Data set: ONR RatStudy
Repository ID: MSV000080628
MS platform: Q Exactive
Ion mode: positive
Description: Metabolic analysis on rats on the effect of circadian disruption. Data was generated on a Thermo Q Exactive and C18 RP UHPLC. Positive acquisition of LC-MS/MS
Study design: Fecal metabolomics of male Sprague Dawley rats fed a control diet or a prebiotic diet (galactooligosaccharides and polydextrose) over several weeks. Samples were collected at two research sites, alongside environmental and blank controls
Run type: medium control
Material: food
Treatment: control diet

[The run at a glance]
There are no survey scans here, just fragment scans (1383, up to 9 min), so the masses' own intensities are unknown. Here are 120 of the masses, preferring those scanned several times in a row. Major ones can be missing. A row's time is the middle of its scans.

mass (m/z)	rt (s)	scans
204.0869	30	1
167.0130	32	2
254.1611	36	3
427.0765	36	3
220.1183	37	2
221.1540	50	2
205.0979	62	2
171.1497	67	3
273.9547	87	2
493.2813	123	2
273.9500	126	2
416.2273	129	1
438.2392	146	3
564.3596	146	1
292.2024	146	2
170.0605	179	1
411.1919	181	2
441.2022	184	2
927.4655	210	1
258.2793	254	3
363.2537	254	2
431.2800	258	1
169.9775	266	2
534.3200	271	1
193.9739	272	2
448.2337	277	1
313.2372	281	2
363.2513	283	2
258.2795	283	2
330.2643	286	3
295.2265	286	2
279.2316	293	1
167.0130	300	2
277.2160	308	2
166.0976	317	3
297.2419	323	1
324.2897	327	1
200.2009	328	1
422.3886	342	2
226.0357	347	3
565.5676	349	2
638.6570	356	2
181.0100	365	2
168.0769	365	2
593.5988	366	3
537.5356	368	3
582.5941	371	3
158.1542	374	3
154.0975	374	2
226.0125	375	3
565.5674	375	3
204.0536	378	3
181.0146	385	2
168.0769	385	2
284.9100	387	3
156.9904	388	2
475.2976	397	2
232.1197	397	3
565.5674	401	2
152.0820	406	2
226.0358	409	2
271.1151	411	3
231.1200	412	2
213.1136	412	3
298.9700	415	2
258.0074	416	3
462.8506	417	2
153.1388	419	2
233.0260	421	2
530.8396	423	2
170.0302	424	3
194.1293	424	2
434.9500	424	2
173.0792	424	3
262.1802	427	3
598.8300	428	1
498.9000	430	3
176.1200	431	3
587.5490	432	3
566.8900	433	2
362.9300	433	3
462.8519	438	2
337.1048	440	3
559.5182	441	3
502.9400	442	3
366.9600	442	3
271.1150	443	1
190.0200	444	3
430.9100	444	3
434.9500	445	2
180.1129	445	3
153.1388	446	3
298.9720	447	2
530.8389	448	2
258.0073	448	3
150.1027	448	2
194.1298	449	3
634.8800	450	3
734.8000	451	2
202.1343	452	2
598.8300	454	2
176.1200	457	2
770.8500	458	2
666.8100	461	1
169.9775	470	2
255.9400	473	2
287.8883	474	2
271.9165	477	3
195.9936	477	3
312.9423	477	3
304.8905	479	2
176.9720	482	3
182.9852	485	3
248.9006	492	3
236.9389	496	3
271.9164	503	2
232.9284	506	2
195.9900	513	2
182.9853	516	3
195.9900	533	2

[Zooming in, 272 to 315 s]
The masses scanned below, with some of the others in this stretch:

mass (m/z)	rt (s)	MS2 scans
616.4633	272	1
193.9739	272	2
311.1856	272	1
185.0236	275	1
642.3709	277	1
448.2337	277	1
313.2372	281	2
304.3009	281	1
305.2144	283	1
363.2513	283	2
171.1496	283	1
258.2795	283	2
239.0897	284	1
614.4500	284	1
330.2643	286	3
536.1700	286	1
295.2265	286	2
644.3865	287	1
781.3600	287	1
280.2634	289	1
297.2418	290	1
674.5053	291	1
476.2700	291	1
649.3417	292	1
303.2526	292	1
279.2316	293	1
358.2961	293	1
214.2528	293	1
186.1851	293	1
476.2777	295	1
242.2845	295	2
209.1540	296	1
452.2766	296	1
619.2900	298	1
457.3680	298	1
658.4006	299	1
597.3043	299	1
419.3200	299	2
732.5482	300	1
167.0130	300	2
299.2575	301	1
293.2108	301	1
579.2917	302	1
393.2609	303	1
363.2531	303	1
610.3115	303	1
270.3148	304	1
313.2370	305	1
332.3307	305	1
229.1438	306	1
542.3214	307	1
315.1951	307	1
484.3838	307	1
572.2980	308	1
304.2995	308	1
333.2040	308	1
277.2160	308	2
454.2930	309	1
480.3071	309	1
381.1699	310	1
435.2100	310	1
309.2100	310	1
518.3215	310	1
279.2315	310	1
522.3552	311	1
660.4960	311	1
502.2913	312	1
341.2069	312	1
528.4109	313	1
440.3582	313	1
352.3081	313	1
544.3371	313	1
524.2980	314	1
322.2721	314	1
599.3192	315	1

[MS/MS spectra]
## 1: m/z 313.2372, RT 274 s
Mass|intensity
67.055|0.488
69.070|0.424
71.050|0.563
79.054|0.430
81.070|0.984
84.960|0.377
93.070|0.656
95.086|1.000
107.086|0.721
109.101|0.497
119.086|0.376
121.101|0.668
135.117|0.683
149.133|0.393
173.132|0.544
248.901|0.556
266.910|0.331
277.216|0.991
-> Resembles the [M+H]+ spectrum of FA 18:2;O (m/z 297.2424); the precursor differs by +O. So [M+H]+ of C18H32O4. The formula is firmer than the structure.
Peak formulas, by exact mass: 277.216: C18H29O2+ (loss of 2 H2O); 149.133: C11H17+ (loss of C7H16O4); 135.117: C10H15+ (loss of C8H18O4); 121.101: C9H13+ (loss of C9H20O4); 119.086: C9H11+; 109.101: C8H13+; 107.086: C8H11+; 95.086: C7H11+; 93.070: C7H9+; 81.070: C6H9+; 79.054: C6H7+; 71.050: C4H7O+; 69.070: C5H9+; 67.055: C5H7+

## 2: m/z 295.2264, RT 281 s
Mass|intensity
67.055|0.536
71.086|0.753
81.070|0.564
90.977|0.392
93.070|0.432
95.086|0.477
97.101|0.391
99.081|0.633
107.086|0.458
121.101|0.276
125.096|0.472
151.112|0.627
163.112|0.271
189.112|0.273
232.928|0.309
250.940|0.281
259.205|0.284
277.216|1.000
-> Ion formula C18H31O3+; adduct and structure open.
Peak formulas, by exact mass: 277.216: C18H29O2+ (loss of H2O); 259.205: C18H27O+ (loss of 2 H2O); 163.112: C11H15O+ (loss of C7H16O2); 151.112: C10H15O+ (loss of C8H16O2); 125.096: C8H13O+ (loss of C10H18O2); 121.101: C9H13+ (loss of C9H18O3); 107.086: C8H11+ (loss of C10H20O3); 99.081: C6H11O+ (loss of C12H20O2); 97.101: C7H13+ (loss of C11H18O3); 95.086: C7H11+; 93.070: C7H9+; 81.070: C6H9+; 71.086: C5H11+; 67.055: C5H7+

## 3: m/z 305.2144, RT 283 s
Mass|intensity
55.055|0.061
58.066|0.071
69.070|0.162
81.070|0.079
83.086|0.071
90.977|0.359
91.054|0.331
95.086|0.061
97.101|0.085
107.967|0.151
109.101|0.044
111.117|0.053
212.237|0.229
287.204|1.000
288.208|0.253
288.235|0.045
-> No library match. Formula: undetermined. Neutral losses: H2O to 287.204. Small ions: 111.117 C8H15+, 97.101 C7H13+, 95.086 C7H11+, 91.054 C7H7+, 83.086 C6H11+, 81.070 C6H9+, 69.070 C5H9+, 58.066 C3H8N+, 55.055 C4H7+. Possible markers: 91.054 (benzyl or tropylium).

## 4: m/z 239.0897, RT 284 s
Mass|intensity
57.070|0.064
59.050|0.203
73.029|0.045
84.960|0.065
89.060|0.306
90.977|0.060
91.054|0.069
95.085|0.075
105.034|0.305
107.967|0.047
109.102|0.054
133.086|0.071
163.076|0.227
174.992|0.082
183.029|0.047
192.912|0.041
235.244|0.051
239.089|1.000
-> Ion formula C10H16NaO5+; adduct and structure open. Another ion of the same compound would help confirm this.
Peak formulas, by exact mass: 239.089: C10H16NaO5+ (precursor); 163.076: C10H11O2+; 133.086: C6H13O3+ (loss of C4H3NaO2); 109.102: C8H13+ (loss of C2H3NaO5); 105.034: C7H5O+; 95.085: C7H11+ (loss of C3H5NaO5); 91.054: C7H7+; 89.060: C4H9O2+ (loss of C6H7NaO3); 73.029: C3H5O2+ (loss of C7H11NaO3); 59.050: C3H7O+ (loss of C7H9NaO4); 57.070: C4H9+ (loss of C6H7NaO5)

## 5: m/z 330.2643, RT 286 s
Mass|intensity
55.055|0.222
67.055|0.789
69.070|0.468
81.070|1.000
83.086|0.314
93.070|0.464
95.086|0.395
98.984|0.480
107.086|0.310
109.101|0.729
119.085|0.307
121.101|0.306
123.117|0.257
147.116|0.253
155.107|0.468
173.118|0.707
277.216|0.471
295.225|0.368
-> Appears at about the same time as scan 1, and the two masses fit one molecule, C18H32O4, as [M+H]+ there and [M+NH4]+ here. The ion is then C18H36NO4+.
Peak formulas, by exact mass: 295.225: C18H31O3+ (loss of H2O + NH3); 277.216: C18H29O2+ (loss of 2 H2O + NH3); 173.118: C9H17O3+ (loss of C9H19NO); 155.107: C9H15O2+ (loss of C9H21NO2); 147.116: C11H15+; 123.117: C9H15+; 121.101: C9H13+; 119.085: C9H11+; 109.101: C8H13+; 107.086: C8H11+; 95.086: C7H11+; 93.070: C7H9+; 83.086: C6H11+; 81.070: C6H9+; 69.070: C5H9+; 67.055: C5H7+; 55.055: C4H7+

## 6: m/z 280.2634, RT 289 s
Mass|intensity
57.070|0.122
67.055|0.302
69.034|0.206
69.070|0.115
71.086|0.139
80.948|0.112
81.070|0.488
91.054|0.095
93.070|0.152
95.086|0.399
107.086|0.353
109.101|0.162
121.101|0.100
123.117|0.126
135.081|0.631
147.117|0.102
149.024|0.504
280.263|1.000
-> Ion formula C18H34NO+; adduct and structure open. Another ion of the same compound would help confirm this.
Peak formulas, by exact mass: 280.263: C18H34NO+ (precursor); 147.117: C11H15+; 135.081: C9H11O+; 123.117: C9H15+ (loss of C9H19NO); 121.101: C9H13+ (loss of C9H21NO); 109.101: C8H13+ (loss of C10H21NO); 107.086: C8H11+ (loss of C10H23NO); 95.086: C7H11+ (loss of C11H23NO); 93.070: C7H9+ (loss of C11H25NO); 91.054: C7H7+; 81.070: C6H9+ (loss of C12H25NO); 71.086: C5H11+; 69.070: C5H9+; 69.034: C4H5O+; 67.055: C5H7+; 57.070: C4H9+

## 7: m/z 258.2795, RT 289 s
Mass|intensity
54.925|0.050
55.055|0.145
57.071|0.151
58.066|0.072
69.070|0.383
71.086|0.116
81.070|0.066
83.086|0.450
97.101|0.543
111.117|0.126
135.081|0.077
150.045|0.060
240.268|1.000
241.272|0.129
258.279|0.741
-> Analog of 1-desoxymethylsphinganine (m17:0) (CCCCCCCCCCCCCCCC(O)CN); mass difference -14.0157, -CH2. Likely C16H35NO, observed as [M+H]+. Suggests one CH2 fewer (demethylated form or lower homolog). Treat the relationship as a lead only.
Peak formulas, by exact mass: 258.279: C16H36NO+ (precursor); 240.268: C16H34N+ (loss of H2O); 111.117: C8H15+; 97.101: C7H13+; 83.086: C6H11+; 71.086: C5H11+ (loss of C11H25NO); 69.070: C5H9+; 57.071: C4H9+; 55.055: C4H7+

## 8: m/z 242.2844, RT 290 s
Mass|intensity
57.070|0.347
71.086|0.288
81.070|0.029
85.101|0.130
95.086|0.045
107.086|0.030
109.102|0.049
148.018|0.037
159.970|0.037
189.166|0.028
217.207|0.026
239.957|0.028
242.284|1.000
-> Ion formula C16H36N+; adduct and structure open.
Peak formulas, by exact mass: 242.284: C16H36N+ (precursor); 85.101: C6H13+ (loss of C10H23N); 71.086: C5H11+ (loss of C11H25N); 57.070: C4H9+ (loss of C12H27N)

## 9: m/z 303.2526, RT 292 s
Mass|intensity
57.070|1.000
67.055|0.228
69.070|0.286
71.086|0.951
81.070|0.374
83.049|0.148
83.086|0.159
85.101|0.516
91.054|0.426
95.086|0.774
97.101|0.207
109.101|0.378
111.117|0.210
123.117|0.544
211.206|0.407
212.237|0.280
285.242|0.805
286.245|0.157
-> Lipid MG 14:0 (C17H34O4, [M+H]+), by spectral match. Branching and the place of the chain on the backbone are not determined.
Peak formulas, by exact mass: 285.242: C17H33O3+ (loss of H2O); 211.206: C14H27O+ (loss of C3H8O3); 123.117: C9H15+; 111.117: C8H15+ (loss of C9H20O4); 109.101: C8H13+; 97.101: C7H13+; 95.086: C7H11+; 85.101: C6H13+; 83.086: C6H11+; 81.070: C6H9+; 71.086: C5H11+; 69.070: C5H9+; 67.055: C5H7+; 57.070: C4H9+

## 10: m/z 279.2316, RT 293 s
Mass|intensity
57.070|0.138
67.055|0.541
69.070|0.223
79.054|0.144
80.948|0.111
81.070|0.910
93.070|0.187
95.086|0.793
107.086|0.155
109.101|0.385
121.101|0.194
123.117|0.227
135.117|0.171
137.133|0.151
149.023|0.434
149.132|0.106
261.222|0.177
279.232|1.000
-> Ion formula C18H31O2+; adduct and structure open. Class: Fatty Acyls.
Peak formulas, by exact mass: 279.232: C18H31O2+ (precursor); 261.222: C18H29O+ (loss of H2O); 149.132: C11H17+ (loss of C7H14O2); 137.133: C10H17+ (loss of C8H14O2); 135.117: C10H15+ (loss of C8H16O2); 123.117: C9H15+ (loss of C9H16O2); 121.101: C9H13+ (loss of C9H18O2); 109.101: C8H13+ (loss of C10H18O2); 107.086: C8H11+ (loss of C10H20O2); 95.086: C7H11+ (loss of C11H20O2); 93.070: C7H9+ (loss of C11H22O2); 81.070: C6H9+ (loss of C12H22O2); 79.054: C6H7+; 69.070: C5H9+; 67.055: C5H7+; 57.070: C4H9+

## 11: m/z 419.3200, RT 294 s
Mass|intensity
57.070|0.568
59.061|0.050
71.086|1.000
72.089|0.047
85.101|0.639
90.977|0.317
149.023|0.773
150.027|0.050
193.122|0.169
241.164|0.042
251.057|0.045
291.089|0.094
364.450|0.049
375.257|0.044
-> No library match. Ranked ion formulas (unconfirmed): C23H47O4S+ 0.15. Small ions: 85.101 C6H13+, 71.086 C5H11+, 57.070 C4H9+.

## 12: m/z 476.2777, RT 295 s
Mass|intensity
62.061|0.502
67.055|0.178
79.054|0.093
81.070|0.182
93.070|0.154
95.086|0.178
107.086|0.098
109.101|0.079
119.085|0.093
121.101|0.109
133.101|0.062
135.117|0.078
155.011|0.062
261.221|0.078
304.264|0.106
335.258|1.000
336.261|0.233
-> lysophosphatidylethanolamine; LPE 18:3; C23H42NO7P; [M+H]+.
Peak formulas, by exact mass: 335.258: C21H35O3+ (loss of C2H8NO4P); 304.264: C20H34NO+ (loss of C3H9O6P); 261.221: C18H29O+; 155.011: C3H8O5P+; 135.117: C10H15+; 133.101: C10H13+; 121.101: C9H13+; 119.085: C9H11+; 109.101: C8H13+; 107.086: C8H11+; 95.086: C7H11+; 93.070: C7H9+; 81.070: C6H9+; 79.054: C6H7+; 67.055: C5H7+; 62.061: C2H8NO+

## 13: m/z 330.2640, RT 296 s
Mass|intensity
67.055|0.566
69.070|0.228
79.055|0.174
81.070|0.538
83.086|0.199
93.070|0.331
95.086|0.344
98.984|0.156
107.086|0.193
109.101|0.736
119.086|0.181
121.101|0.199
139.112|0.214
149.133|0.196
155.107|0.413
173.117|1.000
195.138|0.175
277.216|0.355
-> This mass peaks at the same time as that of scan 1, and together they fit one molecule, C18H32O4, as [M+H]+ there and [M+NH4]+ here. The ion is then C18H36NO4+.
Peak formulas, by exact mass: 277.216: C18H29O2+ (loss of 2 H2O + NH3); 173.117: C9H17O3+ (loss of C9H19NO); 155.107: C9H15O2+ (loss of C9H21NO2); 149.133: C11H17+; 139.112: C9H15O+ (loss of C9H21NO3); 121.101: C9H13+; 119.086: C9H11+; 109.101: C8H13+; 107.086: C8H11+; 95.086: C7H11+; 93.070: C7H9+; 83.086: C6H11+; 81.070: C6H9+; 79.055: C6H7+; 69.070: C5H9+; 67.055: C5H7+

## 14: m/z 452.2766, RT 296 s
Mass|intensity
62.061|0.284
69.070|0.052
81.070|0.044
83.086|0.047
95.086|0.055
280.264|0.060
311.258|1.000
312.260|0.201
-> LPE 16:1, C21H42NO7P, [M+H]+; lysophosphatidylethanolamine by its class-specific fragments.
Peak formulas, by exact mass: 311.258: C19H35O3+ (loss of C2H8NO4P); 280.264: C18H34NO+ (loss of C3H9O6P); 95.086: C7H11+; 83.086: C6H11+; 81.070: C6H9+; 69.070: C5H9+; 62.061: C2H8NO+

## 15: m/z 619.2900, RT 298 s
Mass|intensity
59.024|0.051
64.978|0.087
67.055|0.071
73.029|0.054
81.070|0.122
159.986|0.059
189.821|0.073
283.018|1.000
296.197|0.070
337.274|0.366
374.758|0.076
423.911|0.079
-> A weak lead: LPI 18:2, C27H49O12P, [M+Na]+. Another ion of the same compound would help confirm this.
Peak formulas, by exact mass: 337.274: C21H37O3+; 283.018: C6H13NaO9P+; 81.070: C6H9+; 73.029: C3H5O2+; 67.055: C5H7+

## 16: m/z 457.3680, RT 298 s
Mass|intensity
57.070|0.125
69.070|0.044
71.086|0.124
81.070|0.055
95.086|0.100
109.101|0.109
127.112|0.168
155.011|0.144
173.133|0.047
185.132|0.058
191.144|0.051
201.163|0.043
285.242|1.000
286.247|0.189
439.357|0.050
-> Ion formula C30H49O3+; adduct and structure open.
Peak formulas, by exact mass: 439.357: C30H47O2+ (loss of H2O); 285.242: C17H33O3+ (loss of C13H16); 201.163: C15H21+; 191.144: C13H19O+; 185.132: C14H17+; 173.133: C13H17+; 127.112: C8H15O+; 109.101: C8H13+; 95.086: C7H11+; 81.070: C6H9+; 71.086: C5H11+; 69.070: C5H9+; 57.070: C4H9+

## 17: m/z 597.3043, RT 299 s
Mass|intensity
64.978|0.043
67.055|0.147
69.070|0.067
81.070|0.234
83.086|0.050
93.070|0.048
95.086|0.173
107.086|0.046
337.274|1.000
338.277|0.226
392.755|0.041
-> Elutes with scan 15, and the two masses fit one molecule, C27H49O12P, as [M+Na]+ there and [M+H]+ here. A weak lead: LPI 18:2, C27H49O12P, [M+H]+.
Peak formulas, by exact mass: 337.274: C21H37O3+; 107.086: C8H11+; 95.086: C7H11+; 93.070: C7H9+; 83.086: C6H11+; 81.070: C6H9+; 69.070: C5H9+; 67.055: C5H7+

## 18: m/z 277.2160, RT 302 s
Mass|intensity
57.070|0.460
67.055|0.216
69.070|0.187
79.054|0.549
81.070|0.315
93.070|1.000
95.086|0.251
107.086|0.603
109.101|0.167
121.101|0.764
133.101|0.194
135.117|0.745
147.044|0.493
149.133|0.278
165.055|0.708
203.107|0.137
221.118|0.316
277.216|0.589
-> Ion formula C18H29O2+; adduct and structure open.
Peak formulas, by exact mass: 277.216: C18H29O2+ (precursor); 149.133: C11H17+ (loss of C7H12O2); 135.117: C10H15+ (loss of C8H14O2); 133.101: C10H13+ (loss of C8H16O2); 121.101: C9H13+ (loss of C9H16O2); 109.101: C8H13+ (loss of C10H16O2); 107.086: C8H11+ (loss of C10H18O2); 95.086: C7H11+ (loss of C11H18O2); 93.070: C7H9+ (loss of C11H20O2); 81.070: C6H9+ (loss of C12H20O2); 79.054: C6H7+ (loss of C12H22O2); 69.070: C5H9+; 67.055: C5H7+; 57.070: C4H9+

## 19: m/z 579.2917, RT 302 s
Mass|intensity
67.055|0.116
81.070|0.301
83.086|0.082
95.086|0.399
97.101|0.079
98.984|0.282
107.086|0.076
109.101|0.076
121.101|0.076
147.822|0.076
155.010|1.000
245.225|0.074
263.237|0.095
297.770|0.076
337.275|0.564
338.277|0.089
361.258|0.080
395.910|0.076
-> Tentative composition C27H48O11P+.
Peak formulas, by exact mass: 361.258: C19H37O6+; 337.275: C21H37O3+; 263.237: C18H31O+; 245.225: C18H29+; 155.010: C3H8O5P+; 121.101: C9H13+; 109.101: C8H13+; 107.086: C8H11+; 98.984: H4O4P+; 97.101: C7H13+; 95.086: C7H11+; 83.086: C6H11+; 81.070: C6H9+; 67.055: C5H7+

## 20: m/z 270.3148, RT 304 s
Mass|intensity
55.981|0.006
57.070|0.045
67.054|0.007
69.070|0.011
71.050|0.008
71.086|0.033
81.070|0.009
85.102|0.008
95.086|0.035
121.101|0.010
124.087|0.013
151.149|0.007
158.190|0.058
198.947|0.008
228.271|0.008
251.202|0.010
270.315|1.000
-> Ion formula C18H40N+; adduct and structure open.
Peak formulas, by exact mass: 270.315: C18H40N+ (precursor); 158.190: C10H24N+ (loss of C8H16); 85.102: C6H13+ (loss of C12H27N); 71.086: C5H11+ (loss of C13H29N); 69.070: C5H9+; 57.070: C4H9+

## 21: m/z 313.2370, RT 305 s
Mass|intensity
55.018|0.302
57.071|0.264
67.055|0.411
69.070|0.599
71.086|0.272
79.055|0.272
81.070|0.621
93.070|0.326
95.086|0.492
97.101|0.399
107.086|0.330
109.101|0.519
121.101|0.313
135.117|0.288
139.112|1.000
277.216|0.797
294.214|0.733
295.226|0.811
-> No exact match. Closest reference: FA 18:2;O ([M+H]+ 297.2424), shifted by +15.9949 (+O). Ion C18H33O4+, neutral C18H32O4. The link is tentative.
Peak formulas, by exact mass: 295.226: C18H31O3+ (loss of H2O); 277.216: C18H29O2+ (loss of 2 H2O); 139.112: C9H15O+ (loss of C9H18O3); 135.117: C10H15+ (loss of C8H18O4); 121.101: C9H13+ (loss of C9H20O4); 109.101: C8H13+; 107.086: C8H11+; 97.101: C7H13+; 95.086: C7H11+; 93.070: C7H9+; 81.070: C6H9+; 79.055: C6H7+; 71.086: C5H11+; 69.070: C5H9+; 67.055: C5H7+; 57.071: C4H9+; 55.018: C3H3O+

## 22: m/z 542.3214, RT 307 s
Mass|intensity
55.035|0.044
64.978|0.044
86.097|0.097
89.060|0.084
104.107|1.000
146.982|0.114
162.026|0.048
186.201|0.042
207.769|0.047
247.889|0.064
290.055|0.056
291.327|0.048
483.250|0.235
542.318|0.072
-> C26H50NNaO7P+; most likely C26H50NO7P as [M+Na]+. No structure assigned. Class: Glycerophospholipids.
Peak formulas, by exact mass: 542.318: C26H50NNaO7P+ (precursor); 483.250: C23H41NaO7P+ (loss of C3H9N); 146.982: C2H5NaO4P+; 104.107: C5H14NO+; 86.097: C5H12N+

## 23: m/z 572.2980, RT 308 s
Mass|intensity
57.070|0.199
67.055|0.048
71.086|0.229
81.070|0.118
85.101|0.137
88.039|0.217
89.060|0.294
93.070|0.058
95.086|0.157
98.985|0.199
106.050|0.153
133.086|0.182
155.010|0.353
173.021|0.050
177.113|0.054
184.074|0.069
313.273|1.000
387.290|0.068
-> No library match. Ranked ion formulas (unconfirmed): C28H47NO9P+ 0.26. Small ions: 106.050 C3H8NO3+, 95.086 C7H11+, 93.070 C7H9+, 89.060 C4H9O2+, 88.039 C3H6NO2+, 85.101 C6H13+, 81.070 C6H9+, 71.086 C5H11+, 57.070 C4H9+. Possible markers: 89.060 (polyethylene glycol unit).

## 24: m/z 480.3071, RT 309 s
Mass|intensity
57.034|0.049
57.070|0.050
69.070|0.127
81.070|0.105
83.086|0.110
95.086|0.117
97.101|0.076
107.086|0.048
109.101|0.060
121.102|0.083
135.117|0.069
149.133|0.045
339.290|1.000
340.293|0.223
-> Lipid: LPE 18:1 (C23H46NO7P, [M+H]+). Double-bond position and branching are not determined.
Peak formulas, by exact mass: 339.290: C21H39O3+ (loss of C2H8NO4P); 149.133: C11H17+; 135.117: C10H15+; 121.102: C9H13+; 109.101: C8H13+; 107.086: C8H11+; 97.101: C7H13+; 95.086: C7H11+; 83.086: C6H11+; 81.070: C6H9+; 69.070: C5H9+; 57.070: C4H9+; 57.034: C3H5O+

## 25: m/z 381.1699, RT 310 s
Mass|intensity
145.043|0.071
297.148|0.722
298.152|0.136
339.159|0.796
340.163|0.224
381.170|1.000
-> Tentative composition C23H25O5+.
Possible structures for C23H24O5 [M+H]+ (probability): CCC1=C(c2ccc(OC(C)=O)cc2)C(C)(C)Oc2cc(OC(C)=O)ccc21 (14%); CC(=O)Oc1c(OC(C)=O)c2c(C)coc2c2ccc3c(c12)CCCC3(C)C (11%); [4-(7-acetyloxy-2-butyl-2H-chromen-3-yl)phenyl] acetate, CCCCC1Oc2cc(OC(C)=O)ccc2C=C1c1ccc(OC(C)=O)cc1 (5%); not listed (70%)
Peak formulas, by exact mass: 381.170: C23H25O5+ (precursor); 339.159: C21H23O4+ (loss of C2H2O); 297.148: C19H21O3+ (loss of C4H4O2)

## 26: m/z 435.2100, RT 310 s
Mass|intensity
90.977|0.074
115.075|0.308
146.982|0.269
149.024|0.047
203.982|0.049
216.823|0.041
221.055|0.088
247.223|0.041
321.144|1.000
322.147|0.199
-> C18H37NaO8P+; most likely C18H37O8P as [M+Na]+. No structure assigned.
Possible structures for C18H37O8P [M+Na]+ (probability): bis(2-butoxyethyl) 2-(4-oxobutoxy)ethyl phosphate, CCCCOCCOP(=O)(OCCOCCCC)OCCOCCCC=O (11%); CCCCOCCOP(=O)(OCCOCCCC)OCCOC(=O)CCC (in silico) (8%); CCCCOCCOP(=O)(OCCOCCCC)OCCOC(=O)C(C)C (in silico) (3%); not listed (78%)
Peak formulas, by exact mass: 321.144: C12H27NaO6P+ (loss of C6H10O2); 221.055: C6H15NaO5P+; 149.024: C8H5O3+; 146.982: C2H5NaO4P+; 115.075: C6H11O2+

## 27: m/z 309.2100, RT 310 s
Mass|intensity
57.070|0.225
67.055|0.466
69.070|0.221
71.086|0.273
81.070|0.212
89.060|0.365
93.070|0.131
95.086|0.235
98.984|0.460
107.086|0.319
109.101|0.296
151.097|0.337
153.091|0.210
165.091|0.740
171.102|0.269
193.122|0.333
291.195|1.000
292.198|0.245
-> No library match. Formula: undetermined. Small ions: 109.101 C8H13+, 107.086 C8H11+, 95.086 C7H11+, 93.070 C7H9+, 89.060 C4H9O2+, 81.070 C6H9+, 71.086 C5H11+, 69.070 C5H9+, 67.055 C5H7+, 57.070 C4H9+. Possible markers: 89.060 (polyethylene glycol unit).

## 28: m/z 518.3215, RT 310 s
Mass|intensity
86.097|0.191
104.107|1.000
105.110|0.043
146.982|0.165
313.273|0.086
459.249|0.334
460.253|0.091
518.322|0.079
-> [M+Na]+ of LPC 16:0, C24H50NO7P; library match, given at the level the spectrum supports.
Peak formulas, by exact mass: 518.322: C24H50NNaO7P+ (precursor); 459.249: C21H41NaO7P+ (loss of C3H9N); 313.273: C19H37O3+; 146.982: C2H5NaO4P+; 104.107: C5H14NO+; 86.097: C5H12N+

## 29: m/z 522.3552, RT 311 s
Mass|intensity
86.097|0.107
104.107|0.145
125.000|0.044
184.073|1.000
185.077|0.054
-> Fragments are those of a lysophosphatidylcholine. Mass fits LPC 18:1, C26H52NO7P, as [M+H]+.
Peak formulas, by exact mass: 184.073: C5H15NO4P+; 125.000: C2H6O4P+; 104.107: C5H14NO+; 86.097: C5H12N+

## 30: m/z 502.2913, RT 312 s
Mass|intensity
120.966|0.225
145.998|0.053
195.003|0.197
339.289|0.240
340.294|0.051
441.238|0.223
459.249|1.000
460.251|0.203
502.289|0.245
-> Elutes with scan 24, and together they fit one molecule, C23H46NO7P, as [M+H]+ there and [M+Na]+ here. That would make the ion C23H46NNaO7P+.
Peak formulas, by exact mass: 502.289: C23H46NNaO7P+ (precursor); 459.249: C21H41NaO7P+ (loss of C2H5N); 441.238: C21H39NaO6P+ (loss of C2H7NO); 195.003: C3H9NaO6P+; 145.998: C2H6NNaO3P+

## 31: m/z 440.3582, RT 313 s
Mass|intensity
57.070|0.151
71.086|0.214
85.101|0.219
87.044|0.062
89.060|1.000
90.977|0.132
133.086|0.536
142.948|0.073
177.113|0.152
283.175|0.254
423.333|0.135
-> C22H50NO7+; most likely C22H46O7 as [M+NH4]+. No structure assigned.
Possible structures for C22H46O7 [M+NH4]+ (probability): CCCCCCCCCCOCCOCCOCCOCCOCCOCCO (45%); CC(C)CCCCCCCOCCOCCOCCOCCOCCOCCO (6%); not listed (49%)
Peak formulas, by exact mass: 423.333: C22H47O7+ (loss of NH3); 283.175: C12H27O7+ (loss of C10H23N); 177.113: C8H17O4+; 133.086: C6H13O3+; 89.060: C4H9O2+; 87.044: C4H7O2+; 85.101: C6H13+; 71.086: C5H11+; 57.070: C4H9+

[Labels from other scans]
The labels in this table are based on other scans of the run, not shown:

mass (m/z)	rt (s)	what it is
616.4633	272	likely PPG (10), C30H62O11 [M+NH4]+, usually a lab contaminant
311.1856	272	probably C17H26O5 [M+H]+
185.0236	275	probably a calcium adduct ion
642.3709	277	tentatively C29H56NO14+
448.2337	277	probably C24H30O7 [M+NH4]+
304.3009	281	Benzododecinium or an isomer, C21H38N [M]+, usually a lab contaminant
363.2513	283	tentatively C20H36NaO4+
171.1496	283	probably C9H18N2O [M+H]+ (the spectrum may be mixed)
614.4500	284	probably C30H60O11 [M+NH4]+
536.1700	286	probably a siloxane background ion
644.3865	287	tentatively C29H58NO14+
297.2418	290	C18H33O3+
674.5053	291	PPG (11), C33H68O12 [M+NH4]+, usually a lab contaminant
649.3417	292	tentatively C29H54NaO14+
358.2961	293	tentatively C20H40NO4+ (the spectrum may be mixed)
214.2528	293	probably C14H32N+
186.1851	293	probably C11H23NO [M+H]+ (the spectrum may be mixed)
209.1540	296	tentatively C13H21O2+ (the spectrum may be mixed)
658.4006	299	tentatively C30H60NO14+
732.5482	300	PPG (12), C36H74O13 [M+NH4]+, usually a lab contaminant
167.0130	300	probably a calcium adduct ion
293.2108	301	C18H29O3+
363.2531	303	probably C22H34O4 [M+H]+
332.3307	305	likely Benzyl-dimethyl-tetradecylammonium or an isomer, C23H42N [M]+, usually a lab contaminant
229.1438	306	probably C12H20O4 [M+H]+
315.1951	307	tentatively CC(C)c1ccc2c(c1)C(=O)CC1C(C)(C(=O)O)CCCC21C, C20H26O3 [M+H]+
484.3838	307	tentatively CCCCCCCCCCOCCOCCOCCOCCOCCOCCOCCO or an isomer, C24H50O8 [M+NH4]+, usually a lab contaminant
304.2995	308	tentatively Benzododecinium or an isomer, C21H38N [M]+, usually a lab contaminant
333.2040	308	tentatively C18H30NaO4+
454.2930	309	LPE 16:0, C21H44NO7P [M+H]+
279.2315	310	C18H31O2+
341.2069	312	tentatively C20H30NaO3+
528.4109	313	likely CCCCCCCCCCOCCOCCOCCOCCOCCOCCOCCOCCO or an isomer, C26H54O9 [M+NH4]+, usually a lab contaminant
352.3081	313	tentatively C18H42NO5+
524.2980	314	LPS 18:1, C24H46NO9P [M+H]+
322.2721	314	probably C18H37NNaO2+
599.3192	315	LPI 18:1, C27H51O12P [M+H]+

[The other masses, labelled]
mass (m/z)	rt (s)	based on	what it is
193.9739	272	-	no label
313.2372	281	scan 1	probably C18H32O4 [M+H]+
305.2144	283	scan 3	no label
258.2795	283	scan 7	probably C16H35NO [M+H]+
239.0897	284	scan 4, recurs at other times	probably C10H16NaO5+ (perhaps background, or a peak's tail)
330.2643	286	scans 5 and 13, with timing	probably [M+NH4]+ of the molecule that gives 313.2372 (C18H32O4)
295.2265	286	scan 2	C18H31O3+
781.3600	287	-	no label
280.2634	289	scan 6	probably C18H34NO+
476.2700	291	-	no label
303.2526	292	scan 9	putatively MG 14:0, C17H34O4 [M+H]+
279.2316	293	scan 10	C18H31O2+
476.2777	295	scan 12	LPE 18:3, C23H42NO7P [M+H]+
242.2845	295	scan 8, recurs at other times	C16H36N+ (perhaps background, or a peak's tail)
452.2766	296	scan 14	LPE 16:1, C21H42NO7P [M+H]+
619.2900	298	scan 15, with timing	probably [M+Na]+ of the molecule that gives 597.3043 (tentatively LPI 18:2)
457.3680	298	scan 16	C30H49O3+
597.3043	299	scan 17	tentatively LPI 18:2, C27H49O12P [M+H]+
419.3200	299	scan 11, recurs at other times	no label (perhaps background, or a peak's tail)
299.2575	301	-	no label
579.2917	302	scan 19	tentatively C27H48O11P+
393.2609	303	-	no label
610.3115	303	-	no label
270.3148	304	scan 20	C18H40N+
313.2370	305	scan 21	probably C18H32O4 [M+H]+
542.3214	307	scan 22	probably C26H50NO7P [M+Na]+
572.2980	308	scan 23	no label
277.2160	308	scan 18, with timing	probably [M+H-2H2O]+ of the molecule that gives 313.2370 (C18H32O4)
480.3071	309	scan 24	LPE 18:1, C23H46NO7P [M+H]+
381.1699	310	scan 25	tentatively C23H25O5+
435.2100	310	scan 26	probably C18H37O8P [M+Na]+
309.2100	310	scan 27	no label
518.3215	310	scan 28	putatively LPC 16:0, C24H50NO7P [M+Na]+
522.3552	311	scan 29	LPC 18:1, C26H52NO7P [M+H]+
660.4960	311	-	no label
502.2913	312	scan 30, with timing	probably [M+Na]+ of the molecule that gives 480.3071 (LPE 18:1)
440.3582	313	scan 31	probably C22H46O7 [M+NH4]+, in a PEG-type series, so probably a contaminant
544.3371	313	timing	probably [M+Na]+ of the molecule that gives 522.3552 (LPC 18:1)

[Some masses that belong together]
- At 281 s, 2 masses probably come from one molecule, C18H32O4: 313.2372 [M+H]+ and 330.2643 [M+NH4]+.
- At 299 s, 2 masses probably come from one molecule, tentatively LPI 18:2 (C27H49O12P): 597.3043 [M+H]+ and 619.2900 [M+Na]+.
- At 305 s, 2 masses probably come from one molecule, C18H32O4: 313.2370 [M+H]+ and 277.2160 [M+H-2H2O]+.
- At 309 s, 2 masses probably come from one molecule, LPE 18:1 (C23H46NO7P): 480.3071 [M+H]+ and 502.2913 [M+Na]+.
- At 311 s, 2 masses probably come from one molecule, LPC 18:1 (C26H52NO7P): 522.3552 [M+H]+ and 544.3371 [M+Na]+.